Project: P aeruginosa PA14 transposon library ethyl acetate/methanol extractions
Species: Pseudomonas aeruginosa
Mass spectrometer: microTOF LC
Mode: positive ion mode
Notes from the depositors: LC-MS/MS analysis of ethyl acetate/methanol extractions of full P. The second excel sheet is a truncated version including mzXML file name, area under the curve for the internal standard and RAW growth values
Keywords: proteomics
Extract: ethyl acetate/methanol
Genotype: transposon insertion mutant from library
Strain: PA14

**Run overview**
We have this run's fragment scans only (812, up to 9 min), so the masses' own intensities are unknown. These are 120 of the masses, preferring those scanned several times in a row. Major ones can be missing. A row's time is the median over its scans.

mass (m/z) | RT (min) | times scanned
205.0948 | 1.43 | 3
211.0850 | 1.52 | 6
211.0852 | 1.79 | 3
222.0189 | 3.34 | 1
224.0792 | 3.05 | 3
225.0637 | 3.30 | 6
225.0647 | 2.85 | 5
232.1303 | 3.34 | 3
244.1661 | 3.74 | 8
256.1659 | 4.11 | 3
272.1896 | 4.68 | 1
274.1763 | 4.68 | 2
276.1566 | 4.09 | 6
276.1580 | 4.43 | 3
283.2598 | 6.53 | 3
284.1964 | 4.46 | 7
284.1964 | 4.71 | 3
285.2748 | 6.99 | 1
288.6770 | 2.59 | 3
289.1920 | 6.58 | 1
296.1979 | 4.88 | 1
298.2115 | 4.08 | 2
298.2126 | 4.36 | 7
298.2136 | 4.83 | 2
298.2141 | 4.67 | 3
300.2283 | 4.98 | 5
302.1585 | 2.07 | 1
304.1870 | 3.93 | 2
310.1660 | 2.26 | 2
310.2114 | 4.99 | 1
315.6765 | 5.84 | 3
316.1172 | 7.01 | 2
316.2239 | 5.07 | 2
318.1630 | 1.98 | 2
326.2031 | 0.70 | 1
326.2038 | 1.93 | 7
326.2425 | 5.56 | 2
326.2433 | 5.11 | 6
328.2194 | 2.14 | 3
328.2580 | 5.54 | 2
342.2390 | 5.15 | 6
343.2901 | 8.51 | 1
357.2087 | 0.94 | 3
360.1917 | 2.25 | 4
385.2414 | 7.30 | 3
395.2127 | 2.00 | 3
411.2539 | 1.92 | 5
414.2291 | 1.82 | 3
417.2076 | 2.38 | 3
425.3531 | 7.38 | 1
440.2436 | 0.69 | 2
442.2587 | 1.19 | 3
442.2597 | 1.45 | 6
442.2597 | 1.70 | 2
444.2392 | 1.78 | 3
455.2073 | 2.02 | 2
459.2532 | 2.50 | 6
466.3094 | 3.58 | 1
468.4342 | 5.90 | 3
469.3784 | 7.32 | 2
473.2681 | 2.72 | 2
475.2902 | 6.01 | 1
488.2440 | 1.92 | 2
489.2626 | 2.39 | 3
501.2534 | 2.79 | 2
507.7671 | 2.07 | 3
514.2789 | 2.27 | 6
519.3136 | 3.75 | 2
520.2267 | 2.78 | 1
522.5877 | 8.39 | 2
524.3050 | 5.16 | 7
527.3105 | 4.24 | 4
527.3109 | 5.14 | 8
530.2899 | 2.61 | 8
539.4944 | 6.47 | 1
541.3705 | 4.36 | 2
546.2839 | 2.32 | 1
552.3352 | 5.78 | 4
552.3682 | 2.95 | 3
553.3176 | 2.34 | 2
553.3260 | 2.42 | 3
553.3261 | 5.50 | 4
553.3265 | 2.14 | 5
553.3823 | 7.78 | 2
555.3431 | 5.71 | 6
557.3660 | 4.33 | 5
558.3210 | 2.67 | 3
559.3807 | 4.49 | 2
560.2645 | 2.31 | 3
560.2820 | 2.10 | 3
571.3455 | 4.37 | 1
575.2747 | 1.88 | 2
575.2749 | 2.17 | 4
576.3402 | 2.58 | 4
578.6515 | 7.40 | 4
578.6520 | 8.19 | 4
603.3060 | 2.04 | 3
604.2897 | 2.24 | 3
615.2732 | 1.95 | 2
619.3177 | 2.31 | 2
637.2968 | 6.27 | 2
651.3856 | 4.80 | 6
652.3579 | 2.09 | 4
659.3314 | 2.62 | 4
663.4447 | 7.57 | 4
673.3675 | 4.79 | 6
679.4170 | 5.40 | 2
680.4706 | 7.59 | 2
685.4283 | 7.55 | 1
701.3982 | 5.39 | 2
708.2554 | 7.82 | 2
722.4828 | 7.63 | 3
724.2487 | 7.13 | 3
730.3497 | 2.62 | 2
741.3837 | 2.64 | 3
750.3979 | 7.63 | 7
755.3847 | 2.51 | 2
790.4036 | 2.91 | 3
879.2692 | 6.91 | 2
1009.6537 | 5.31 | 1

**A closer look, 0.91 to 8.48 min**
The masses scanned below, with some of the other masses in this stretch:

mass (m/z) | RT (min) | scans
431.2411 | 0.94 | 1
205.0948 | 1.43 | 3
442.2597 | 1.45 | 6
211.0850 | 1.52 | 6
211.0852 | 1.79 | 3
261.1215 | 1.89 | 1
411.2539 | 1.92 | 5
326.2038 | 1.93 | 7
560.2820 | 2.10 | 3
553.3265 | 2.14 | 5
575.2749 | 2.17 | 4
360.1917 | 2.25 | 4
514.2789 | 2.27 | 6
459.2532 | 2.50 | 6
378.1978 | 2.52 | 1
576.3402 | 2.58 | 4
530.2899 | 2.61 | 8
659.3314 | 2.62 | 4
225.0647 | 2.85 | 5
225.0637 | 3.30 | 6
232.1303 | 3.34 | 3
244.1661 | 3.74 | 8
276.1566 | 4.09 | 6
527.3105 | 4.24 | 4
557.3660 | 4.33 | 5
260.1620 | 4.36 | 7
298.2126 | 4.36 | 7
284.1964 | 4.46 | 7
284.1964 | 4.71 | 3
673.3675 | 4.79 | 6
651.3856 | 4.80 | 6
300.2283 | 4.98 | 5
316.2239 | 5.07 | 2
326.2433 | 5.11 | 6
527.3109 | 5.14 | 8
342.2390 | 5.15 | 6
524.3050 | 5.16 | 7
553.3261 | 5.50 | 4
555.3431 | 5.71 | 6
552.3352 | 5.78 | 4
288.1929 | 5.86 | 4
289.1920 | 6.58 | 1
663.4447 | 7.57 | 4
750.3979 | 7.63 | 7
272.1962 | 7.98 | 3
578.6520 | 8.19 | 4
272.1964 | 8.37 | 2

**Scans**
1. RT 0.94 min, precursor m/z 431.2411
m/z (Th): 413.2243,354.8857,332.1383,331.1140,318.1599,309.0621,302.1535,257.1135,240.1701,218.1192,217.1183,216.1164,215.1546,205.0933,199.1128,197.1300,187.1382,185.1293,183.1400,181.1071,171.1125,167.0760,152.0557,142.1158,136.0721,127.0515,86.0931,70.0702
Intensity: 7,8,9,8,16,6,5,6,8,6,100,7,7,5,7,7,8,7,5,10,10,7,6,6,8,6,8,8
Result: Tentative composition C20H35N2O8+. This spectrum alone may not be enough to confirm it. Estimated probability 0.53.
Peak assignments:
  413.2243 C20H33N2O7+ (H2O lost)
  331.1140 C13H19N2O8+
  257.1135 C11H17N2O5+
  217.1183 C9H17N2O4+
  215.1546 C14H19N2+
  199.1128 C14H15O+
  197.1300 C10H17N2O2+
  185.1293 C9H17N2O2+
  183.1400 C11H19O2+
  181.1071 C7H17O5+
  171.1125 C8H15N2O2+
  152.0557 C4H10NO5+
  127.0515 C5H7N2O2+

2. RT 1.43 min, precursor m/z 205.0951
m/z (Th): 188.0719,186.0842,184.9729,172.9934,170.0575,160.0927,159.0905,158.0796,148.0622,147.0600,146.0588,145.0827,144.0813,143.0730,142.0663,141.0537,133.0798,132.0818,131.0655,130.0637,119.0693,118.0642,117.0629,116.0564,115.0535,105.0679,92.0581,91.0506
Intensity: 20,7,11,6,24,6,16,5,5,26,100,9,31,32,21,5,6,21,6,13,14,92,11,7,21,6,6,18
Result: Likely Tryptophan, NC(Cc1c[nH]c2ccccc12)C(=O)O (C11H12N2O2, [M+H]+). Estimated probability 0.71. Likely class: Indoles and derivatives.
Peak assignments:
  188.0719 C11H10NO2+ (NH3 lost)
  159.0905 C10H11N2+ tryptophan immonium
  146.0588 C9H8NO+ (C2H5NO lost)
  144.0813 C10H10N+ (CH3NO2 lost)
  142.0663 C10H8N+ (CH5NO2 lost)
  132.0818 C9H10N+ (C2H3NO2 lost)
  130.0637 C9H8N+ indolylmethyl (quinolinium)
  118.0642 C8H8N+ (C3H5NO2 lost)
  115.0535 C9H7+ (C2H6N2O2 lost)
  91.0506 C2H7N2O2+
Possible structures for C11H12N2O2 [M+H]+ (probability):
  Tryptophan, NC(Cc1c[nH]c2ccccc12)C(=O)O, p=0.71
  not listed, p=0.29

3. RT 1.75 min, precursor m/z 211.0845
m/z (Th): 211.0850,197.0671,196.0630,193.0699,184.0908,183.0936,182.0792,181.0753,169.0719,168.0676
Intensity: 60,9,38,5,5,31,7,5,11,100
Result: Likely Pyocyanin, C[n+]1c2ccccc2nc2c([O-])cccc21 (C13H10N2O, [M+H]+). Estimated probability 0.89. Likely class: Diazanaphthalenes.
Peak assignments:
  211.0850 C13H11N2O+ precursor
  183.0936 C12H11N2+ (CO lost)
  181.0753 C12H9N2+ (CH2O lost)
Possible structures for C13H10N2O [M+H]+ (probability):
  Pyocyanin, C[n+]1c2ccccc2nc2c([O-])cccc21, p=0.89
  not listed, p=0.11

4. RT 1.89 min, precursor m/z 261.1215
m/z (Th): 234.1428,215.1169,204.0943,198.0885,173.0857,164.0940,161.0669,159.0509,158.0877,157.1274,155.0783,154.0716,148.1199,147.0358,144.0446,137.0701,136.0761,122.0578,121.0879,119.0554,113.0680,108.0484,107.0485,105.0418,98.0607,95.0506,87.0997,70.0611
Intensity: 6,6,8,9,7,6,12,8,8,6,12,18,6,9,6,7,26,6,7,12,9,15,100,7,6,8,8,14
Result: Tentatively cyclo(tyrosyl-prolyl), O=C1NC(Cc2ccc(O)cc2)C(=O)N2CCCC12 or a related isomer (C14H16N2O3, [M+H]+). Estimated probability 0.56.
Peak assignments:
  215.1169 C13H15N2O+ (CH2O2 lost)
  144.0446 C9H6NO+
  137.0701 C7H9N2O+
  136.0761 C8H10NO+
  107.0485 C7H7O+
  98.0607 C5H8NO+
  95.0506 C6H7O+

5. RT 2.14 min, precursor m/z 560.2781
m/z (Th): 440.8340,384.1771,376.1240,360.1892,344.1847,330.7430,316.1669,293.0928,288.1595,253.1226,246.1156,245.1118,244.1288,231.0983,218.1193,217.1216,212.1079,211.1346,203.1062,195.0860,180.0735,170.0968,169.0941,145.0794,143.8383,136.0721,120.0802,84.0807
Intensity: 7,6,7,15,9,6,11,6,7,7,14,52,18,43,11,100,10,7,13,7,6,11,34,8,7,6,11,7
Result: Tentatively CC(N)C(=O)N1CCCC1C(=O)NC(Cc1ccccc1)C(=O)N1CCCC1C(=O)NC(CCC(=O)O)C(=O)O or a related isomer (C27H37N5O8, [M+H]+). A better scan would help confirm this. Estimated probability 0.61.
Peak assignments:
  376.1240 C16H18N5O6+
  288.1595 C17H22NO3+
  253.1226 C17H17O2+
  244.1288 C10H18N3O4+
  231.0983 C9H15N2O5+
  218.1193 C13H16NO2+
  217.1216 C14H17O2+
  212.1079 C14H14NO+
  211.1346 C12H19O3+
  203.1062 C13H15O2+
  136.0721 C3H10N3O3+
  120.0802 C8H10N+
  84.0807 C5H10N+

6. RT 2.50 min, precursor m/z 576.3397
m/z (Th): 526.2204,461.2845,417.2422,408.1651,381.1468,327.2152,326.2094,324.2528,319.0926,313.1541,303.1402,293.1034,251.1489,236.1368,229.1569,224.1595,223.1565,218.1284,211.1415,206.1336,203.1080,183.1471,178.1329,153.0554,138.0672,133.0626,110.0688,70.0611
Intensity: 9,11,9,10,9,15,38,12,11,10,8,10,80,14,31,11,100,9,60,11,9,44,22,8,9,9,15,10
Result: Tentative composition C29H46N5O7+. This ion alone may not settle the call. Estimated probability 0.55.
Peak assignments:
  319.0926 C15H15N2O6+
  218.1284 C12H16N3O+
  211.1415 C6H19N4O4+
  203.1080 C13H15O2+
  178.1329 C10H16N3+
  153.0554 C8H9O3+
  138.0672 C6H8N3O+

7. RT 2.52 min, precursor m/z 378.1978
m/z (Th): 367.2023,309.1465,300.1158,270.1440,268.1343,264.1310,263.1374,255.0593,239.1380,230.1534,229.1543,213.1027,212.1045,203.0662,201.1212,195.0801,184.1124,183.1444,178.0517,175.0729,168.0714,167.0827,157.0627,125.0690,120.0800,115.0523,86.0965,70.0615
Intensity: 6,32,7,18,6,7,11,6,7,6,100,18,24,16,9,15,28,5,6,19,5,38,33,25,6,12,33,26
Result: Probably not a sample metabolite as such: magnesium adduct ion, MgC18H30N2O5+. Estimated probability 0.60.

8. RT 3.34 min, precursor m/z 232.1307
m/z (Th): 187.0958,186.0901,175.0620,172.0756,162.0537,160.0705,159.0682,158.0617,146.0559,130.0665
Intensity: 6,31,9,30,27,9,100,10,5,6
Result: Tentatively 1-hydroxy-2-pentylquinolin-4-one, CCCCCc1cc(=O)c2ccccc2n1O (C14H17NO2, [M+H]+). Estimated probability 0.56. Likely class: Quinolines and derivatives.
Peak assignments:
  186.0901 C12H12NO+ (C2H6O lost)
  172.0756 C11H10NO+ (C3H8O lost)
  162.0537 C9H8NO2+ (C5H10 lost)
  158.0617 C10H8NO+ (C4H10O lost)
  130.0665 C9H8N+
Possible structures for C14H17NO2 [M+H]+ (probability):
  1-hydroxy-2-pentylquinolin-4-one, CCCCCc1cc(=O)c2ccccc2n1O, p=0.56
  not listed, p=0.44

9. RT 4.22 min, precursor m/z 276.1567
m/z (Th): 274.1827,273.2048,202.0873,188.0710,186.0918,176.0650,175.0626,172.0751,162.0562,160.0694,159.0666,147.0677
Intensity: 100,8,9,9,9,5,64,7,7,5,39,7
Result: The ion is C16H22NO3+. Estimated probability 0.99.
Peak assignments:
  202.0873 C12H12NO2+ (C4H10O lost)
  188.0710 C11H10NO2+ (C5H12O lost)
  186.0918 C12H12NO+ (C4H10O2 lost)
  172.0751 C11H10NO+
  162.0562 C9H8NO2+

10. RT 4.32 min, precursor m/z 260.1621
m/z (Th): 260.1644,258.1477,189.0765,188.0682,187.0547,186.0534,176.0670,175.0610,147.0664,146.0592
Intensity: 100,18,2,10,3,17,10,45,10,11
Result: Ion C16H22NO2+, likely [M+H]+ of C16H21NO2; structure open. Estimated probability 0.79.
Peak assignments:
  260.1644 C16H22NO2+ precursor
  146.0592 C9H8NO+
Possible structures for C16H21NO2 [M+H]+ (probability):
  2-heptyl-3-hydroxy-4(1H)-Quinolone, CCCCCCCc1nc2ccccc2c(O)c1O, p=0.18
  not listed, p=0.82

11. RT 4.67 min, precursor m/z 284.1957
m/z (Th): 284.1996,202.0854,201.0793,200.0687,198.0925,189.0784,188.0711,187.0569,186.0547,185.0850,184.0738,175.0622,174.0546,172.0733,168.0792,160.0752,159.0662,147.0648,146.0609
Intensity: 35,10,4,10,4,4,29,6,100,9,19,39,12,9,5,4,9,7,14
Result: Probably not a sample metabolite as such: calcium adduct ion, CaC13H30N3O+. Estimated probability 0.91.

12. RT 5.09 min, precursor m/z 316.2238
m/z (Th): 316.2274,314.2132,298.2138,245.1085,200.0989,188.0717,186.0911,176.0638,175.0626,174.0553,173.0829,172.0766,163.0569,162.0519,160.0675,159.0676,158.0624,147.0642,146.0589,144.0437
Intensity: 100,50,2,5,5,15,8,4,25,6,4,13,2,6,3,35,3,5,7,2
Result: Ion C20H30NO2+, likely [M+H]+ of C20H29NO2; structure open. Estimated probability 0.97.
Peak assignments:
  316.2274 C20H30NO2+ precursor
  298.2138 C20H28NO+ (H2O lost)
  188.0717 C11H10NO2+
  186.0911 C12H12NO+
  174.0553 C10H8NO2+
  172.0766 C11H10NO+
  146.0589 C9H8NO+
  144.0437 C9H6NO+
Possible structures for C20H29NO2 [M+H]+ (probability):
  1-hydroxy-2-undecylquinolin-4-one, CCCCCCCCCCCc1cc(=O)c2ccccc2n1O, p=0.50
  3-hydroxy-2-undecyl-1H-quinolin-4-one, CCCCCCCCCCCc1[nH]c2ccccc2c(=O)c1O, p=0.07
  2-decyl-1-hydroxy-3-methylquinolin-4-one, CCCCCCCCCCc1c(C)c(=O)c2ccccc2n1O, p=0.04
  not listed, p=0.39

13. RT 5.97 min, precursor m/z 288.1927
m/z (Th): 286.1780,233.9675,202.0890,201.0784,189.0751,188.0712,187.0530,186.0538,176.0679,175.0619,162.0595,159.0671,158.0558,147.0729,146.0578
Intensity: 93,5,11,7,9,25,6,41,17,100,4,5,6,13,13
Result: Tentative composition C18H26NO2+.

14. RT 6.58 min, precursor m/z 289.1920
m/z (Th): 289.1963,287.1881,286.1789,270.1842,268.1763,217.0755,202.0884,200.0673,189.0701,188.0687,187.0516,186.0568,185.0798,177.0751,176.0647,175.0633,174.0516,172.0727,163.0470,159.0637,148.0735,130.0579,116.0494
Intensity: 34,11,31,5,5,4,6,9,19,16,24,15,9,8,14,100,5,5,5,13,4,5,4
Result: Ion C17H25N2O2+, likely [M+H]+ of C17H24N2O2; structure open.

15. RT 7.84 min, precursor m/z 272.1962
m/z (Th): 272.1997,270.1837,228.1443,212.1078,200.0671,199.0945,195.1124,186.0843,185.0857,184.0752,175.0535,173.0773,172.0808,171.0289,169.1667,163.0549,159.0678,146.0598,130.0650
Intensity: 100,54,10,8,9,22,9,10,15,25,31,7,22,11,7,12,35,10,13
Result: Probably not a sample metabolite as such: magnesium adduct ion, MgC13H27N3Na+. A better scan would help confirm this. Estimated probability 0.69.

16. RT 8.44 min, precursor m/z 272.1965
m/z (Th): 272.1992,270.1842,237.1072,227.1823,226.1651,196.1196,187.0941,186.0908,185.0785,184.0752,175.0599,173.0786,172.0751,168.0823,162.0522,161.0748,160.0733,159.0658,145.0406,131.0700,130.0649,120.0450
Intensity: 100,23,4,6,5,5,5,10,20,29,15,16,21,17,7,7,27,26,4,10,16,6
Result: Probably not a sample metabolite as such: magnesium adduct ion, MgC13H27N3Na+. A better scan would help confirm this. Estimated probability 0.66.

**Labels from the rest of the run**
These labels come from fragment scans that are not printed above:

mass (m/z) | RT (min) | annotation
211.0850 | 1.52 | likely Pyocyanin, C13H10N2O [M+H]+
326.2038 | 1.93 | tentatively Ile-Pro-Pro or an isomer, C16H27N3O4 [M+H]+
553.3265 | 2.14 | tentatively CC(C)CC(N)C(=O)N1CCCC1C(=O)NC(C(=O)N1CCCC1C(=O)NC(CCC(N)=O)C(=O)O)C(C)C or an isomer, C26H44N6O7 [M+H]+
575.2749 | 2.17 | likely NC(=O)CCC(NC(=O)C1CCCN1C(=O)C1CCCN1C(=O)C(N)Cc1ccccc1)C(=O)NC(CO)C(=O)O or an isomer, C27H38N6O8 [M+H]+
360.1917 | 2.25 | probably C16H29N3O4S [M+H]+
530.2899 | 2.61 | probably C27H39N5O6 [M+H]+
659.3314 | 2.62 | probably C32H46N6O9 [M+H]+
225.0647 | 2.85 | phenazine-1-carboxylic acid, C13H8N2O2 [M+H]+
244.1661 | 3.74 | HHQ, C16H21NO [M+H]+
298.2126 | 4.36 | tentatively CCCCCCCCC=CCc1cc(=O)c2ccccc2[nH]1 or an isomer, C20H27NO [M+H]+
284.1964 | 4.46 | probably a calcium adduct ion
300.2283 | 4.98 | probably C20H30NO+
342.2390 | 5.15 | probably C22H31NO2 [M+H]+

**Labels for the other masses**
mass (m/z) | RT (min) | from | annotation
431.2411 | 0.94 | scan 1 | tentatively C20H35N2O8+
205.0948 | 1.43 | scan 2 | likely Tryptophan, C11H12N2O2 [M+H]+
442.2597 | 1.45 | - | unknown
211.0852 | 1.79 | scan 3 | likely Pyocyanin, C13H10N2O [M+H]+
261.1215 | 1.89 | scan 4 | tentatively cyclo(tyrosyl-prolyl) or an isomer, C14H16N2O3 [M+H]+
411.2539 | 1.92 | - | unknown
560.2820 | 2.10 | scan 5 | tentatively CC(N)C(=O)N1CCCC1C(=O)NC(Cc1ccccc1)C(=O)N1CCCC1C(=O)NC(CCC(=O)O)C(=O)O or an isomer, C27H37N5O8 [M+H]+
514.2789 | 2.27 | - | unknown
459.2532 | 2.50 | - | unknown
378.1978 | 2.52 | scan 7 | probably a magnesium adduct ion
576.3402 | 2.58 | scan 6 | tentatively C29H46N5O7+
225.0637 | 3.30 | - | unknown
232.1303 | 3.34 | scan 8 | tentatively 1-hydroxy-2-pentylquinolin-4-one, C14H17NO2 [M+H]+
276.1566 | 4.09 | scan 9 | C16H22NO3+
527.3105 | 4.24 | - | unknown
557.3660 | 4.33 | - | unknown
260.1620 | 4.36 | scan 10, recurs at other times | probably C16H21NO2 [M+H]+ (perhaps background, or a peak's tail)
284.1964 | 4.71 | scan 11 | probably a calcium adduct ion
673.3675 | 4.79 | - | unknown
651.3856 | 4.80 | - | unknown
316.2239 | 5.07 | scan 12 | probably C20H29NO2 [M+H]+
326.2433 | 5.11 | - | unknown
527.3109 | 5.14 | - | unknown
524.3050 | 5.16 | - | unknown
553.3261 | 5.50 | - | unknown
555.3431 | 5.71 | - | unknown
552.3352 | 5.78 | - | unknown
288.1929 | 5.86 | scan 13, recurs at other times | tentatively C18H26NO2+ (perhaps background, or a peak's tail)
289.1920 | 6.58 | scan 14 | probably C17H24N2O2 [M+H]+
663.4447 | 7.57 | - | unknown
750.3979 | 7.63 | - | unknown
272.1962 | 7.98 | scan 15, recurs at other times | probably a magnesium adduct ion (perhaps background, or a peak's tail)
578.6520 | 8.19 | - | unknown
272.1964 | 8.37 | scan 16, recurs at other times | probably a magnesium adduct ion (perhaps background, or a peak's tail)